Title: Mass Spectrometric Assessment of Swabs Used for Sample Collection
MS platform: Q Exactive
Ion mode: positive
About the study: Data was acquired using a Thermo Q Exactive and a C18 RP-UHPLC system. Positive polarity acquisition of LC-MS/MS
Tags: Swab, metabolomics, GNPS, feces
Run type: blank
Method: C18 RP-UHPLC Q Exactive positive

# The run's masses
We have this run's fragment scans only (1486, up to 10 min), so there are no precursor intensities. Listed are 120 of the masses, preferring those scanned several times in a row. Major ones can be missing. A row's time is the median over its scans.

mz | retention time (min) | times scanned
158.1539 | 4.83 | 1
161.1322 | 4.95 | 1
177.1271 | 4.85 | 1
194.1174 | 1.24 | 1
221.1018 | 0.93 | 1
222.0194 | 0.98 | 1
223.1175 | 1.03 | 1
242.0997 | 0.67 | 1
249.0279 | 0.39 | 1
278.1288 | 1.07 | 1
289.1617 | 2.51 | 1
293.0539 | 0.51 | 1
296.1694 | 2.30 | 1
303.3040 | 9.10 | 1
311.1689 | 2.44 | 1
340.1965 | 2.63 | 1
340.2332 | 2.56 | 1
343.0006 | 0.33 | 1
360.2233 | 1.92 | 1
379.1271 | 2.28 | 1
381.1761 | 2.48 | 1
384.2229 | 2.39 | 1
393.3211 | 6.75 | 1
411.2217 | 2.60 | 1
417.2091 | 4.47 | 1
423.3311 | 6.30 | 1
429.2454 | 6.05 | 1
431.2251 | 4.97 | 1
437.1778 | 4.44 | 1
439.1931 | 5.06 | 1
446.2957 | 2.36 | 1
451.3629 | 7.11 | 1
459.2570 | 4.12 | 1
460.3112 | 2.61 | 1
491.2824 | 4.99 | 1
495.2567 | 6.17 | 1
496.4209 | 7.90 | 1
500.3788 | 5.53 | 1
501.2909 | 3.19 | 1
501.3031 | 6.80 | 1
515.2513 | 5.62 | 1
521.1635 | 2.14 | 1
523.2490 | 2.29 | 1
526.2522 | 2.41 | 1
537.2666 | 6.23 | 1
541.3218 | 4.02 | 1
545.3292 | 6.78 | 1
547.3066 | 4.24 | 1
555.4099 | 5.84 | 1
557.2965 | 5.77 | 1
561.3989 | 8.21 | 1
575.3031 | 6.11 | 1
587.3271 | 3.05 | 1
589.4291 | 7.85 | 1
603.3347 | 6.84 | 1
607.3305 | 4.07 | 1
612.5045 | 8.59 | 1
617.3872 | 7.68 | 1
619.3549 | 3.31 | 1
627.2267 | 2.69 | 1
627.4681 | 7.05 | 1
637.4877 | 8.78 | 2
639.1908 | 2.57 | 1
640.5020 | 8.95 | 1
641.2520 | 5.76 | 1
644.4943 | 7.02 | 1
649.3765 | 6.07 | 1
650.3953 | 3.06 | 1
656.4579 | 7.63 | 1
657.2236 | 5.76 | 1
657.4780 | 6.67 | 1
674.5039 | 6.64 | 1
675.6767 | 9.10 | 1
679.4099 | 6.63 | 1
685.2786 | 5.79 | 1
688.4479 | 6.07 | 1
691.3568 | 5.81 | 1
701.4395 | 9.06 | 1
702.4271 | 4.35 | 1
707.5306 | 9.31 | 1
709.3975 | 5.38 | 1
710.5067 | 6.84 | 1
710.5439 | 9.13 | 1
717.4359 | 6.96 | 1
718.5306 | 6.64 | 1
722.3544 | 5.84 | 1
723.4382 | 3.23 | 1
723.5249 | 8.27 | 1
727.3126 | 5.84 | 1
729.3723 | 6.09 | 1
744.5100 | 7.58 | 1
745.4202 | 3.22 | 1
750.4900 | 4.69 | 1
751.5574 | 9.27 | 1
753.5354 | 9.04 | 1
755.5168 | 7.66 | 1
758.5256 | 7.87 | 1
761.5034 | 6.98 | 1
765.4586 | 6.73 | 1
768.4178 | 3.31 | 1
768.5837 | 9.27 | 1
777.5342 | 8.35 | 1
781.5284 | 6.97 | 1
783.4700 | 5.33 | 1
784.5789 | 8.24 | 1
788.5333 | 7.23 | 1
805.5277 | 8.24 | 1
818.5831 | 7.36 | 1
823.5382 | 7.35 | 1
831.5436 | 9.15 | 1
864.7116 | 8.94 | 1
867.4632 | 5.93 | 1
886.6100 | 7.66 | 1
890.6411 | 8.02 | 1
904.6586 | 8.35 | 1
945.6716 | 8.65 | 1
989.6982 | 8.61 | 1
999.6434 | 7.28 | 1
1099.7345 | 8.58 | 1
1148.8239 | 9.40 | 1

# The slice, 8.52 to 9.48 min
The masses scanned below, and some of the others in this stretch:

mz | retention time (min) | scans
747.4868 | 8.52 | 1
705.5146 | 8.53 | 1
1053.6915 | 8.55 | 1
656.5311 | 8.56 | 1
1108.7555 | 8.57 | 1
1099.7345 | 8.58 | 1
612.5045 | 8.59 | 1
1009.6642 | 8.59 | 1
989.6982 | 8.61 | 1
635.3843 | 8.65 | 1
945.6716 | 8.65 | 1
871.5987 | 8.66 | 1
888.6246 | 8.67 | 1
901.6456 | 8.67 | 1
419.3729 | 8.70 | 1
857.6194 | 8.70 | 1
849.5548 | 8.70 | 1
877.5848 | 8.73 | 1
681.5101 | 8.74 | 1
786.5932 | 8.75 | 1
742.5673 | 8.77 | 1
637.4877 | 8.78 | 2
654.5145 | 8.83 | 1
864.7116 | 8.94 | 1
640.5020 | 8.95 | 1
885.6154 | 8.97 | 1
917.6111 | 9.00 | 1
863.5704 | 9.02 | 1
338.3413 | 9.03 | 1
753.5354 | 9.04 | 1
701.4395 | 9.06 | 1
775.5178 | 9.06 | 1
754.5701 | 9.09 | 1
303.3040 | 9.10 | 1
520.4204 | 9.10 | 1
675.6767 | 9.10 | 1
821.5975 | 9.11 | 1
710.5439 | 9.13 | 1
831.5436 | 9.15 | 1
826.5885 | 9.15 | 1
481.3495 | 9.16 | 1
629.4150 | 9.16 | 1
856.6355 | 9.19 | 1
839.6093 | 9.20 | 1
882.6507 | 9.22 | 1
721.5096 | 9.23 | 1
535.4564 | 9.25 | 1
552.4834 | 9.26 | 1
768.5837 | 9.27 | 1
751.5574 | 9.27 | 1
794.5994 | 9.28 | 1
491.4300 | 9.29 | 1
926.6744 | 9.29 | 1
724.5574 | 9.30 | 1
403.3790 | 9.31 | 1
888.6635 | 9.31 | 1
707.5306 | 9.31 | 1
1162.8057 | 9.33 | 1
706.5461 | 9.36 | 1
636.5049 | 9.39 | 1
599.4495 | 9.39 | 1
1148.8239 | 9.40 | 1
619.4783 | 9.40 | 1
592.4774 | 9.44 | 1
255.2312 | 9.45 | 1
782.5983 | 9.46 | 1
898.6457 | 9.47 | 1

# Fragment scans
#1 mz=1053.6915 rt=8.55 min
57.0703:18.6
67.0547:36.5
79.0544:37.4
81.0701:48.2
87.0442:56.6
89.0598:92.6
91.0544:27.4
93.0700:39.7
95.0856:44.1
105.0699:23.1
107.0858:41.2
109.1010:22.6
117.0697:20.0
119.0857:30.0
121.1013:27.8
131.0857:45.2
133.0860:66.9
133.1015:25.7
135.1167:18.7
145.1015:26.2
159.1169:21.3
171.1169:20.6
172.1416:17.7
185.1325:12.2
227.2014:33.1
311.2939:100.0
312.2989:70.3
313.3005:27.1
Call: C52H102NaO19+; most likely C52H102O19 as [M+Na]+. No structure assigned. This ion alone may not settle the call.
Annotated peaks: 311.2939: C20H39O2+ | 227.2014: C14H27O2+ | 185.1325: C14H17+ | 171.1169: C13H15+ | 159.1169: C12H15+ | 145.1015: C11H13+ | 135.1167: C10H15+ | 131.0857: C10H11+ | 121.1013: C9H13+ | 119.0857: C9H11+ | 117.0697: C9H9+ | 109.1010: C8H13+ | 107.0858: C8H11+ | 105.0699: C8H9+ | 95.0856: C7H11+ | 93.0700: C7H9+ | 91.0544: C7H7+ | 89.0598: C4H9O2+ | 87.0442: C4H7O2+ | 81.0701: C6H9+ | 79.0544: C6H7+ | 67.0547: C5H7+ | 57.0703: C4H9+

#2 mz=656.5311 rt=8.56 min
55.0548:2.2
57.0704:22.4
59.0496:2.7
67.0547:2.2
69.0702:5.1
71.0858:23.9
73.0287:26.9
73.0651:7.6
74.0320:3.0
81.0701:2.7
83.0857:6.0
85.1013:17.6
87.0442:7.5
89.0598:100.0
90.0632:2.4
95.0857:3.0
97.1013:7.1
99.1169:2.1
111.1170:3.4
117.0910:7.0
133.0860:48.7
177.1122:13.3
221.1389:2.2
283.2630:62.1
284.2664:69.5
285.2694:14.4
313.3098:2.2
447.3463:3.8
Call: [M+NH4]+ of C34H70O10; a weak lead is CCCCCCCCCCCCCCCCOCCOCCOCCOCCOCCOCCOCCOCCOCCO or something close to it.
Candidates for C34H70O10 [M+NH4]+, with the chance of each: CCCCCCCCCCCCCCCCOCCOCCOCCOCCOCCOCCOCCOCCOCCO, p=36% | something else, p=64%
Annotated peaks: 283.2630: C18H35O2+ | 117.0910: C6H13O2+ | 97.1013: C7H13+ | 87.0442: C4H7O2+ | 85.1013: C6H13+ | 83.0857: C6H11+ | 73.0651: C4H9O+ | 73.0287: C3H5O2+ | 71.0858: C5H11+ | 69.0702: C5H9+ | 57.0704: C4H9+

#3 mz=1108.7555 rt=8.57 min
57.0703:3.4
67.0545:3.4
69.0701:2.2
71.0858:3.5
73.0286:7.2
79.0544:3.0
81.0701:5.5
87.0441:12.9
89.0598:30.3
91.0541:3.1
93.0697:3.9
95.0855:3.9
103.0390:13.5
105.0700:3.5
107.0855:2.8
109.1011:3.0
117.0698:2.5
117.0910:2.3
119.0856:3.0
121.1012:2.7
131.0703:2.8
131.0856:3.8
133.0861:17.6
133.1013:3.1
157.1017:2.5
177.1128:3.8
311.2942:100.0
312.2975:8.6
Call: Low-mass fragments fit 103.0390 C4H7O3+, 89.0598 C4H9O2+, 87.0441 C4H7O2+, 81.0701 C6H9+, 73.0286 C3H5O2+. Commonly read as 89.0598 (polyethylene glycol unit), though other structures fit.

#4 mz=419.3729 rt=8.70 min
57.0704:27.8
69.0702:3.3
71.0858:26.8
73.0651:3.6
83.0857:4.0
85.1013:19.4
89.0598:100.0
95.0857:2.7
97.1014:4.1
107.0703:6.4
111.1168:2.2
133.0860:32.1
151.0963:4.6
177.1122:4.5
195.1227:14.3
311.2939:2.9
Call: C24H51O5+; most likely C24H50O5 as [M+H]+. No structure assigned. Class: Organooxygen compounds.
Candidates for C24H50O5 [M+H]+, with the chance of each: 2-[2-[2-(2-hexadecoxyethoxy)ethoxy]ethoxy]ethanol, CCCCCCCCCCCCCCCCOCCOCCOCCOCCO, p=49% | something else, p=51%
Annotated peaks: 195.1227: C8H19O5+ | 151.0963: C6H15O4+ | 107.0703: C4H11O3+ | 97.1014: C7H13+ | 85.1013: C6H13+ | 83.0857: C6H11+ | 71.0858: C5H11+ | 57.0704: C4H9+

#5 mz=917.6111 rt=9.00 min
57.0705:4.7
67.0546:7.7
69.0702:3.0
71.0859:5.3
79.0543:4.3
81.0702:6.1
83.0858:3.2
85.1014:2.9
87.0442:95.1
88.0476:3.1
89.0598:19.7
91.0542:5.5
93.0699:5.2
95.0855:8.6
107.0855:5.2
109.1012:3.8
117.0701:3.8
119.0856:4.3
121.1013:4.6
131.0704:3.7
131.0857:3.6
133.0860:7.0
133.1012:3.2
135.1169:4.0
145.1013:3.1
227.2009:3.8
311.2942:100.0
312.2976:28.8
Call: Low-mass fragments fit 107.0855 C8H11+, 95.0855 C7H11+, 93.0699 C7H9+, 91.0542 C7H7+, 89.0598 C4H9O2+, 87.0442 C4H7O2+, 81.0702 C6H9+, 71.0859 C5H11+, 67.0546 C5H7+. Commonly read as 89.0598 (polyethylene glycol unit), though other structures fit.

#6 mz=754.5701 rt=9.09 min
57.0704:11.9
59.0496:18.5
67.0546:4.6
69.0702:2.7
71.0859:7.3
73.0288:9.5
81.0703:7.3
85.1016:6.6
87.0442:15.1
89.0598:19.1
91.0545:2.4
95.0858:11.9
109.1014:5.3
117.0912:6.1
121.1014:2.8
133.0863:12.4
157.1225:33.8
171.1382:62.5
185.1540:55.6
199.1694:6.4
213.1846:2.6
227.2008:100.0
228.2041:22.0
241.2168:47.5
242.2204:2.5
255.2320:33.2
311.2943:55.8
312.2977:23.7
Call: Low-mass fragments fit 171.1382 C10H19O2+, 157.1225 C9H17O2+, 117.0912 C6H13O2+, 109.1014 C8H13+, 95.0858 C7H11+, 89.0598 C4H9O2+, 87.0442 C4H7O2+, 85.1016 C6H13+, 81.0703 C6H9+, 73.0288 C3H5O2+, 71.0859 C5H11+, 59.0496 C3H7O+, 57.0704 C4H9+. Commonly read as 89.0598 (polyethylene glycol unit), though other structures fit.

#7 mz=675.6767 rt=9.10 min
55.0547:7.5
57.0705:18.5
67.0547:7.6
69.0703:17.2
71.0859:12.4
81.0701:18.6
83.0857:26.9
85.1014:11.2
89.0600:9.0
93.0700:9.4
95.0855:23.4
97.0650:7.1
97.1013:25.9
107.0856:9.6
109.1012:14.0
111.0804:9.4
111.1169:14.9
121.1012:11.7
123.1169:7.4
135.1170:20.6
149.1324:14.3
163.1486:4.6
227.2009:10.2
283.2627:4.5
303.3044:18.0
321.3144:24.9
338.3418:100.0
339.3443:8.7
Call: Ion formula C44H87N2O2+; adduct and structure open. Class: Fatty Acyls.
Annotated peaks: 338.3418: C22H44NO+ | 321.3144: C22H41O+ | 303.3044: C22H39+ | 283.2627: C18H35O2+ | 227.2009: C14H27O2+ | 163.1486: C12H19+ | 149.1324: C11H17+ | 135.1170: C10H15+ | 123.1169: C9H15+ | 121.1012: C9H13+ | 111.1169: C8H15+ | 111.0804: C7H11O+ | 109.1012: C8H13+ | 107.0856: C8H11+ | 97.1013: C7H13+ | 97.0650: C6H9O+ | 95.0855: C7H11+ | 93.0700: C7H9+ | 85.1014: C6H13+ | 83.0857: C6H11+ | 81.0701: C6H9+ | 71.0859: C5H11+ | 69.0703: C5H9+ | 67.0547: C5H7+ | 57.0705: C4H9+ | 55.0547: C4H7+

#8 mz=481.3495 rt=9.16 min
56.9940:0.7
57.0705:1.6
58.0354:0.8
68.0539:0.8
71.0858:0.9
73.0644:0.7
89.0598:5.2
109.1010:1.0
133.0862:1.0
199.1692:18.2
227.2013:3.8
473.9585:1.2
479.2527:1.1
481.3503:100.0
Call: Low-mass fragments fit 109.1010 C8H13+, 89.0598 C4H9O2+, 71.0858 C5H11+, 57.0705 C4H9+. Commonly read as 89.0598 (polyethylene glycol unit), though other structures fit. Ranked ion formulas (unconfirmed): C26H50NaO6+ 0.24.

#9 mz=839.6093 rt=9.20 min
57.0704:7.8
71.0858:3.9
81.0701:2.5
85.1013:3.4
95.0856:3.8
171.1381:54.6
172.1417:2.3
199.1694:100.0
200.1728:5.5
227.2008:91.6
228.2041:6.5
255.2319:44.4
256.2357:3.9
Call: Ion formula C44H87O14+; adduct and structure open. This ion alone may not settle the call.
Annotated peaks: 255.2319: C16H31O2+ | 227.2008: C14H27O2+ | 199.1694: C12H23O2+ | 171.1381: C10H19O2+ | 57.0704: C4H9+

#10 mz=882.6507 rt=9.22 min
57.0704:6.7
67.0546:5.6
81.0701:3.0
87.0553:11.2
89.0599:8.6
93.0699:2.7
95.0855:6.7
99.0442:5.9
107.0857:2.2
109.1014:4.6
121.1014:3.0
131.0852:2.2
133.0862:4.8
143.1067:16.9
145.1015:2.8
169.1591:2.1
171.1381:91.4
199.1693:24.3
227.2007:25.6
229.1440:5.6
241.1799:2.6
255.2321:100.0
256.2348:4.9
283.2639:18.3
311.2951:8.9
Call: Ion formula C46H92NO14+; adduct and structure open. This ion alone may not settle the call.
Annotated peaks: 311.2951: C20H39O2+ | 283.2639: C18H35O2+ | 255.2321: C16H31O2+ | 229.1440: C12H21O4+ | 227.2007: C14H27O2+ | 199.1693: C12H23O2+ | 171.1381: C10H19O2+ | 143.1067: C8H15O2+ | 109.1014: C8H13+ | 99.0442: C5H7O2+ | 95.0855: C7H11+ | 89.0599: C4H9O2+ | 67.0546: C5H7+ | 57.0704: C4H9+

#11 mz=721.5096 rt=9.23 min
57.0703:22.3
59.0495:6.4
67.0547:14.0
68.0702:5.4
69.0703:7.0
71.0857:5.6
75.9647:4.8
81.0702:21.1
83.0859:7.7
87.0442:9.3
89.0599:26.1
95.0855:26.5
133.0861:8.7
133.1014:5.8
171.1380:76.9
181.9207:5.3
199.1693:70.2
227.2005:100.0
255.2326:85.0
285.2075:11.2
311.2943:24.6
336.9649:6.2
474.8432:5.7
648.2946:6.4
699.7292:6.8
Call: Ranked ion formulas (unconfirmed): C38H73O12+ 0.67. Top candidate: [M+H]+ of C38H72O12. Under C38H73O12+: fragment formulas: 311.2943 C20H39O2+, 285.2075 C16H29O4+, 255.2326 C16H31O2+, 227.2005 C14H27O2+, 199.1693 C12H23O2+, 171.1380 C10H19O2+, 95.0855 C7H11+, 89.0599 C4H9O2+, 87.0442 C4H7O2+, 83.0859 C6H11+, 81.0702 C6H9+, 71.0857 C5H11+, 69.0703 C5H9+, 67.0547 C5H7+, 59.0495 C3H7O+, 57.0703 C4H9+.

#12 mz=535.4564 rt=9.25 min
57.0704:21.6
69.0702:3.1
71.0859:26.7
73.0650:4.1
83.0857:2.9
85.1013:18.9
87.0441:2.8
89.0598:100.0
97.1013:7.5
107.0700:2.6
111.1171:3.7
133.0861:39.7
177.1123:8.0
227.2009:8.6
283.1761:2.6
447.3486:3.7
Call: C30H63O7+; most likely C30H62O7 as [M+H]+. No structure assigned. Class: Organooxygen compounds.
Candidates for C30H62O7 [M+H]+, with the chance of each: CCCCCCCCCCCCCCCCCCOCCOCCOCCOCCOCCOCCO, p=50% | something else, p=50%
Annotated peaks: 227.2009: C14H27O2+ | 97.1013: C7H13+ | 85.1013: C6H13+ | 73.0650: C4H9O+ | 71.0859: C5H11+ | 57.0704: C4H9+

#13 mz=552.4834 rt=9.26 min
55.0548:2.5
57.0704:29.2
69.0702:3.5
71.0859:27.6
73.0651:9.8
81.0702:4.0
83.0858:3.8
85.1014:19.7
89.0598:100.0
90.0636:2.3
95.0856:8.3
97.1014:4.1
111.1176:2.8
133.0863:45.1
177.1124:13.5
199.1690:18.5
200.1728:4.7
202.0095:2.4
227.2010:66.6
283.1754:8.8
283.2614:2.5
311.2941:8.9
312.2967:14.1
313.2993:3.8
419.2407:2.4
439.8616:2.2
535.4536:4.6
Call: Elutes with scan 12, and together they fit one molecule, C30H62O7, as [M+H]+ there and [M+NH4]+ here. [M+NH4]+ of C30H62O7; a weak lead is CCCCCCCCCCCCCCCCCCOCCOCCOCCOCCOCCOCCO or something close to it. Class: Organooxygen compounds.
Annotated peaks: 283.1754: C12H27O7+ | 227.2010: C14H27O2+ | 199.1690: C12H23O2+ | 97.1014: C7H13+ | 95.0856: C7H11+ | 85.1014: C6H13+ | 81.0702: C6H9+ | 73.0651: C4H9O+ | 71.0859: C5H11+ | 57.0704: C4H9+

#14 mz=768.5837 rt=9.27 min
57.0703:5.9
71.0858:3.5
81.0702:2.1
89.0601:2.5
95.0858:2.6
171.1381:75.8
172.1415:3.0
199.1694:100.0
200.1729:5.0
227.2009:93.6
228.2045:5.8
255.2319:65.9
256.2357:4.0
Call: C40H82NO12+; most likely C40H78O12 as [M+NH4]+. No structure assigned. Class: Glycerolipids.
Candidates for C40H78O12 [M+NH4]+, with the chance of each: CCCCCCCCCCCC(=O)OCCOCCOCCOCCOCCOCCOCCOCCOCCOC(=O)CCCCCCCCC, p=44% | CCCCCCCCCCCCCC(=O)OCCOCCOCCOCCOCCOCCOCCOCCOCCOC(=O)CCCCCCC (in silico), p=8% | something else, p=48%
Annotated peaks: 255.2319: C16H31O2+ | 227.2009: C14H27O2+ | 199.1694: C12H23O2+ | 171.1381: C10H19O2+ | 57.0703: C4H9+

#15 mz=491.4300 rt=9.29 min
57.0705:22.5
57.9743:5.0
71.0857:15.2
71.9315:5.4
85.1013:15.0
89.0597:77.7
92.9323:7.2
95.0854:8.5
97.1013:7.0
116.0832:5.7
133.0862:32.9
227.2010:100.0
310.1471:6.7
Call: C28H59O6+; most likely C28H58O6 as [M+H]+. No structure assigned.
Candidates for C28H58O6 [M+H]+, with the chance of each: 2-[2-[2-[2-(2-octadecoxyethoxy)ethoxy]ethoxy]ethoxy]ethanol, CCCCCCCCCCCCCCCCCCOCCOCCOCCOCCOCCO, p=46% | something else, p=54%
Annotated peaks: 227.2010: C14H27O2+ | 97.1013: C7H13+ | 95.0854: C7H11+ | 85.1013: C6H13+ | 71.0857: C5H11+ | 57.0705: C4H9+

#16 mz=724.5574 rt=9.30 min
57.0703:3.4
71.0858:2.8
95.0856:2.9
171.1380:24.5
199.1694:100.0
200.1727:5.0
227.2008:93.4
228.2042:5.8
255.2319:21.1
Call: C38H78NO11+; most likely C38H74O11 as [M+NH4]+. No structure assigned. Class: Glycerolipids.
Candidates for C38H74O11 [M+NH4]+, with the chance of each: CCCCCCCCCCCC(=O)OCCOCCOCCOCCOCCOCCOCCOCCOC(=O)CCCCCCCCC, p=48% | CCCCCCCCCCCCCC(=O)OCCOCCOCCOCCOCCOCCOCCOCCOC(=O)CCCCCCC (in silico), p=6% | something else, p=46%
Annotated peaks: 255.2319: C16H31O2+ | 227.2008: C14H27O2+ | 199.1694: C12H23O2+ | 171.1380: C10H19O2+

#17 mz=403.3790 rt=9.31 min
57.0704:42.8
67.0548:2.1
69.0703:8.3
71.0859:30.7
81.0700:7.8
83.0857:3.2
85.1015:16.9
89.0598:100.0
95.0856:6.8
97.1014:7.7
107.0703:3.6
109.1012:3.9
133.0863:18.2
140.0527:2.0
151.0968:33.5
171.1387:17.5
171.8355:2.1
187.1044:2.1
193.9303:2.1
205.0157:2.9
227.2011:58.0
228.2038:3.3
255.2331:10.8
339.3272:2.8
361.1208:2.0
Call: [M+H]+ of C24H50O4; a weak lead is 2-[2-(2-octadecoxyethoxy)ethoxy]ethanol, CCCCCCCCCCCCCCCCCCOCCOCCOCCO or something close to it. Class: Organooxygen compounds.
Annotated peaks: 171.1387: C10H19O2+ | 151.0968: C6H15O4+ | 97.1014: C7H13+ | 95.0856: C7H11+ | 85.1015: C6H13+ | 81.0700: C6H9+ | 71.0859: C5H11+ | 69.0703: C5H9+ | 57.0704: C4H9+

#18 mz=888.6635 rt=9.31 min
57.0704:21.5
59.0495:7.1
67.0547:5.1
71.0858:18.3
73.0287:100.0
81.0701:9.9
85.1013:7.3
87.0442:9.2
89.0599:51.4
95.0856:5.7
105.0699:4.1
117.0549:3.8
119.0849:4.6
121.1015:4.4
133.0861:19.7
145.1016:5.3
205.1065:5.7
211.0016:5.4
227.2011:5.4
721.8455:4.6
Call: Low-mass fragments fit 145.1016 C11H13+, 95.0856 C7H11+, 89.0599 C4H9O2+, 87.0442 C4H7O2+, 85.1013 C6H13+, 81.0701 C6H9+, 73.0287 C3H5O2+, 71.0858 C5H11+, 67.0547 C5H7+, 59.0495 C3H7O+, 57.0704 C4H9+. Commonly read as 89.0599 (polyethylene glycol unit), though other structures fit.

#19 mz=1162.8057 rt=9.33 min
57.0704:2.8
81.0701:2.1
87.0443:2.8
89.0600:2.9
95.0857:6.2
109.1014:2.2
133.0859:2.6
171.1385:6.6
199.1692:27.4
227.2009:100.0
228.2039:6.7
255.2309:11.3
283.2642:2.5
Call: Low-mass fragments fit 171.1385 C10H19O2+, 95.0857 C7H11+.

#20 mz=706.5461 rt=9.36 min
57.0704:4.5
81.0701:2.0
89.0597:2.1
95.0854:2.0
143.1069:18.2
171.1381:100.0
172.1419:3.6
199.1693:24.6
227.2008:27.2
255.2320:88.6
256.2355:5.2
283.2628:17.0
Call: Ion formula C38H76NO10+; adduct and structure open. This ion alone may not settle the call.
Annotated peaks: 283.2628: C18H35O2+ | 255.2320: C16H31O2+ | 227.2008: C14H27O2+ | 199.1693: C12H23O2+ | 171.1381: C10H19O2+ | 143.1069: C8H15O2+ | 57.0704: C4H9+

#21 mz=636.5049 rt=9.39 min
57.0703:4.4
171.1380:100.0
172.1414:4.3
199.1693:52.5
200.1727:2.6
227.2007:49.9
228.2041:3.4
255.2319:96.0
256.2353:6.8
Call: C34H70NO9+; most likely C34H66O9 as [M+NH4]+. No structure assigned.
Candidates for C34H66O9 [M+NH4]+, with the chance of each: CCCCCCCCCCCCCC(=O)OCCOCCOCCOCCOCCOCCOC(=O)CCCCCCC (in silico), p=20% | CCCCCCCCCCCC(=O)OCCOCCOCCOCCOCCOCCOC(=O)CCCCCCCCC, p=3% | something else, p=77%
Annotated peaks: 255.2319: C16H31O2+ | 227.2007: C14H27O2+ | 199.1693: C12H23O2+ | 171.1380: C10H19O2+ | 57.0703: C4H9+

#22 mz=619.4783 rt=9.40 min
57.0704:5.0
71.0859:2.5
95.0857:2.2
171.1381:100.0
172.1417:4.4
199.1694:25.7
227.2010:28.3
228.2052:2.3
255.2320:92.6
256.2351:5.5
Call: Appears at about the same time as scan 21, and together they fit one molecule, C34H66O9, as [M+NH4]+ there and [M+H]+ here. The ion is then C34H67O9+.
Annotated peaks: 255.2320: C16H31O2+ | 227.2010: C14H27O2+ | 199.1694: C12H23O2+ | 171.1381: C10H19O2+ | 57.0704: C4H9+

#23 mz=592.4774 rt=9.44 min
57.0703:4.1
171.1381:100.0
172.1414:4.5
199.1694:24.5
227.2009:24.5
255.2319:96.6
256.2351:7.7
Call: C32H66NO8+; most likely C32H62O8 as [M+NH4]+. No structure assigned. Class: Glycerolipids.
Candidates for C32H62O8 [M+NH4]+, with the chance of each: CCCCCCCCCCCCCC(=O)OCCOCCOCCOCCOCCOC(=O)CCCCCCC (in silico), p=20% | CCCCCCCCCCCC(=O)OCCOCCOCCOCCOCCOC(=O)CCCCCCCCC, p=4% | something else, p=76%
Annotated peaks: 255.2319: C16H31O2+ | 227.2009: C14H27O2+ | 199.1694: C12H23O2+ | 171.1381: C10H19O2+ | 57.0703: C4H9+

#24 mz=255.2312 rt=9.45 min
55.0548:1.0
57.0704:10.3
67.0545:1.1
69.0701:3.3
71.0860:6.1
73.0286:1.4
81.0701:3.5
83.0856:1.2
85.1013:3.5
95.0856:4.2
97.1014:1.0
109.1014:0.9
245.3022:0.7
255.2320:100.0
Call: Ion formula C16H31O2+; adduct and structure open. Class: Fatty Acyls.
Annotated peaks: 255.2320: C16H31O2+ (precursor) | 109.1014: C8H13+ | 97.1014: C7H13+ | 95.0856: C7H11+ | 85.1013: C6H13+ | 83.0856: C6H11+ | 81.0701: C6H9+ | 73.0286: C3H5O2+ | 71.0860: C5H11+ | 69.0701: C5H9+ | 67.0545: C5H7+ | 57.0704: C4H9+ | 55.0548: C4H7+

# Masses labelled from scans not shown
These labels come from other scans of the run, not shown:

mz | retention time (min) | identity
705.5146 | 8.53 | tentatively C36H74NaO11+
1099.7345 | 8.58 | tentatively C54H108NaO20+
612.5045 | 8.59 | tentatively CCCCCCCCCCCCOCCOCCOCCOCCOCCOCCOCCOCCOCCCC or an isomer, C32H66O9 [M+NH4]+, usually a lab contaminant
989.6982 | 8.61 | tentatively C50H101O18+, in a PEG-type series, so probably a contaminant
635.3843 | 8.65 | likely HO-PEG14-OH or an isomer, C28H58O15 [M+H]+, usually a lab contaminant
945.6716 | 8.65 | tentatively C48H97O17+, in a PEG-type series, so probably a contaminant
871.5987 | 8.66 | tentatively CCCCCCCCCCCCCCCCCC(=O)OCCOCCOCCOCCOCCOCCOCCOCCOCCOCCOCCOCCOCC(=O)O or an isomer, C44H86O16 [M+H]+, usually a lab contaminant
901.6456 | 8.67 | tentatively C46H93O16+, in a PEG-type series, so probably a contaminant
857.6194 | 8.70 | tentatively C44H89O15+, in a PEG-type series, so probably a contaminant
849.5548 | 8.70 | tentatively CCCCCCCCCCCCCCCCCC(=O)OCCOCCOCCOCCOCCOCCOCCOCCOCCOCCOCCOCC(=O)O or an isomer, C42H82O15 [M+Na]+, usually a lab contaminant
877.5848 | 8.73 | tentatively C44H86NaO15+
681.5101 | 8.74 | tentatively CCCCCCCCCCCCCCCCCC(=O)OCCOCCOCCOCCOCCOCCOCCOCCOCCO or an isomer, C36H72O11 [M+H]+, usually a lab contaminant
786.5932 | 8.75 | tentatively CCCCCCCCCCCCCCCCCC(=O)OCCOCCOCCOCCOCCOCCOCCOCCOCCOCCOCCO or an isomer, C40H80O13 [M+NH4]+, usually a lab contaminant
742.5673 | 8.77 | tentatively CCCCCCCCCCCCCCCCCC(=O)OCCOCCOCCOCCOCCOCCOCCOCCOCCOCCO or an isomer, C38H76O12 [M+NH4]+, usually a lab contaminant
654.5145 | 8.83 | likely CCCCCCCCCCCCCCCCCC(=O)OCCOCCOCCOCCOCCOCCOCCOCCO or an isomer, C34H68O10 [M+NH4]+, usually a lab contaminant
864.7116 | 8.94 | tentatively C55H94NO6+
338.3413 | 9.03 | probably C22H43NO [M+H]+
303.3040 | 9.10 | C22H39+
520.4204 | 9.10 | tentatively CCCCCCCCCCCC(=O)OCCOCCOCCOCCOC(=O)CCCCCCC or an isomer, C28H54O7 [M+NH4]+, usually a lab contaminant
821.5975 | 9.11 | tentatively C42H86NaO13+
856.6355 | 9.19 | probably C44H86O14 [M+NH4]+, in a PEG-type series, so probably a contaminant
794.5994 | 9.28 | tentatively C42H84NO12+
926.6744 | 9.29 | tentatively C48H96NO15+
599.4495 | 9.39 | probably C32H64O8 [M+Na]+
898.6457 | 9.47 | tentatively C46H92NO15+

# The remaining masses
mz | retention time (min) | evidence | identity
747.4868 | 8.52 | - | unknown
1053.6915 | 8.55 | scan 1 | probably C52H102O19 [M+Na]+
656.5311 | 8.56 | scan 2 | tentatively CCCCCCCCCCCCCCCCOCCOCCOCCOCCOCCOCCOCCOCCOCCO or an isomer, C34H70O10 [M+NH4]+, usually a lab contaminant
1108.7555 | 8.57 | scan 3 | unknown
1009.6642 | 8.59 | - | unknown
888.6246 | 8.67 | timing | probably [M+NH4]+ of the molecule that gives 871.5987 (C44H86O16), usually a lab contaminant
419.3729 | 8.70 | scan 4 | probably C24H50O5 [M+H]+
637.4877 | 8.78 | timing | probably [M+H]+ of the molecule that gives 654.5145 (C34H68O10), usually a lab contaminant
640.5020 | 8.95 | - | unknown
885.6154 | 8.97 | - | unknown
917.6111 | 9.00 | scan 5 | unknown
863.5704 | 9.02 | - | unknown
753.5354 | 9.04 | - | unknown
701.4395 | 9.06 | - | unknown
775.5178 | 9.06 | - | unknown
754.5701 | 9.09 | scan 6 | unknown
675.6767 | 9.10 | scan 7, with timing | probably [2M+H]+ of the molecule that gives 338.3413 (C22H43NO)
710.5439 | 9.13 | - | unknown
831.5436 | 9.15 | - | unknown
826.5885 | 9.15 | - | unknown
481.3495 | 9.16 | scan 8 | unknown
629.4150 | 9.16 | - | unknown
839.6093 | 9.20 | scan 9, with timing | probably [M+H]+ of the molecule that gives 856.6355 (C44H86O14), in a PEG-type series, so probably a contaminant
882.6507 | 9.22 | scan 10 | probably C46H92NO14+
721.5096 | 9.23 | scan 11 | unknown
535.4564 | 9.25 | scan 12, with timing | probably [M+H]+ of the molecule that gives 552.4834 (tentatively CCCCCCCCCCCCCCCCCCOCCOCCOCCOCCOCCOCCO or an isomer), usually a lab contaminant
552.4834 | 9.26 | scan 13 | tentatively CCCCCCCCCCCCCCCCCCOCCOCCOCCOCCOCCOCCO or an isomer, C30H62O7 [M+NH4]+, usually a lab contaminant
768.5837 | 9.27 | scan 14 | probably C40H78O12 [M+NH4]+, in a PEG-type series, so probably a contaminant
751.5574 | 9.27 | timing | probably [M+H]+ of the molecule that gives 768.5837 (C40H78O12), in a PEG-type series, so probably a contaminant
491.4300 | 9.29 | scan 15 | probably C28H58O6 [M+H]+
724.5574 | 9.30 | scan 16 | probably C38H74O11 [M+NH4]+, in a PEG-type series, so probably a contaminant
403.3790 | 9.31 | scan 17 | tentatively 2-[2-(2-octadecoxyethoxy)ethoxy]ethanol or an isomer, C24H50O4 [M+H]+, usually a lab contaminant
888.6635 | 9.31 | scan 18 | unknown
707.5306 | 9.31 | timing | probably [M+H]+ of the molecule that gives 724.5574 (C38H74O11), in a PEG-type series, so probably a contaminant
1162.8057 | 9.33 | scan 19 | unknown
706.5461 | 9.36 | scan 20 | probably C38H76NO10+
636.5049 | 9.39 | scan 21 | probably C34H66O9 [M+NH4]+
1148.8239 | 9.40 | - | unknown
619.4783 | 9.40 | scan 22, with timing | probably [M+H]+ of the molecule that gives 636.5049 (C34H66O9)
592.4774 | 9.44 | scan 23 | probably C32H62O8 [M+NH4]+
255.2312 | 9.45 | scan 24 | C16H31O2+
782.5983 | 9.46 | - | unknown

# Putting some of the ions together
- At 8.66 min, 2 masses probably come from one molecule, tentatively CCCCCCCCCCCCCCCCCC(=O)OCCOCCOCCOCCOCCOCCOCCOCCOCCOCCOCCOCCOCC(=O)O or an isomer (C44H86O16), usually a lab contaminant: 871.5987 [M+H]+ and 888.6246 [M+NH4]+.
- At 8.83 min, 2 masses probably come from one molecule, likely CCCCCCCCCCCCCCCCCC(=O)OCCOCCOCCOCCOCCOCCOCCOCCO or an isomer (C34H68O10), usually a lab contaminant: 654.5145 [M+NH4]+ and 637.4877 [M+H]+.
- At 9.03 min, 2 masses probably come from one molecule, C22H43NO: 338.3413 [M+H]+ and 675.6767 [2M+H]+.
- At 9.19 min, 2 masses probably come from one molecule, C44H86O14, in a PEG-type series, so probably a contaminant: 856.6355 [M+NH4]+ and 839.6093 [M+H]+.
- At 9.26 min, 2 masses probably come from one molecule, tentatively CCCCCCCCCCCCCCCCCCOCCOCCOCCOCCOCCOCCO or an isomer (C30H62O7), usually a lab contaminant: 552.4834 [M+NH4]+ and 535.4564 [M+H]+.
- At 9.27 min, 2 masses probably come from one molecule, C40H78O12, in a PEG-type series, so probably a contaminant: 768.5837 [M+NH4]+ and 751.5574 [M+H]+.
- At 9.30 min, 2 masses probably come from one molecule, C38H74O11, in a PEG-type series, so probably a contaminant: 724.5574 [M+NH4]+ and 707.5306 [M+H]+.
- At 9.39 min, 2 masses probably come from one molecule, C34H66O9: 636.5049 [M+NH4]+ and 619.4783 [M+H]+.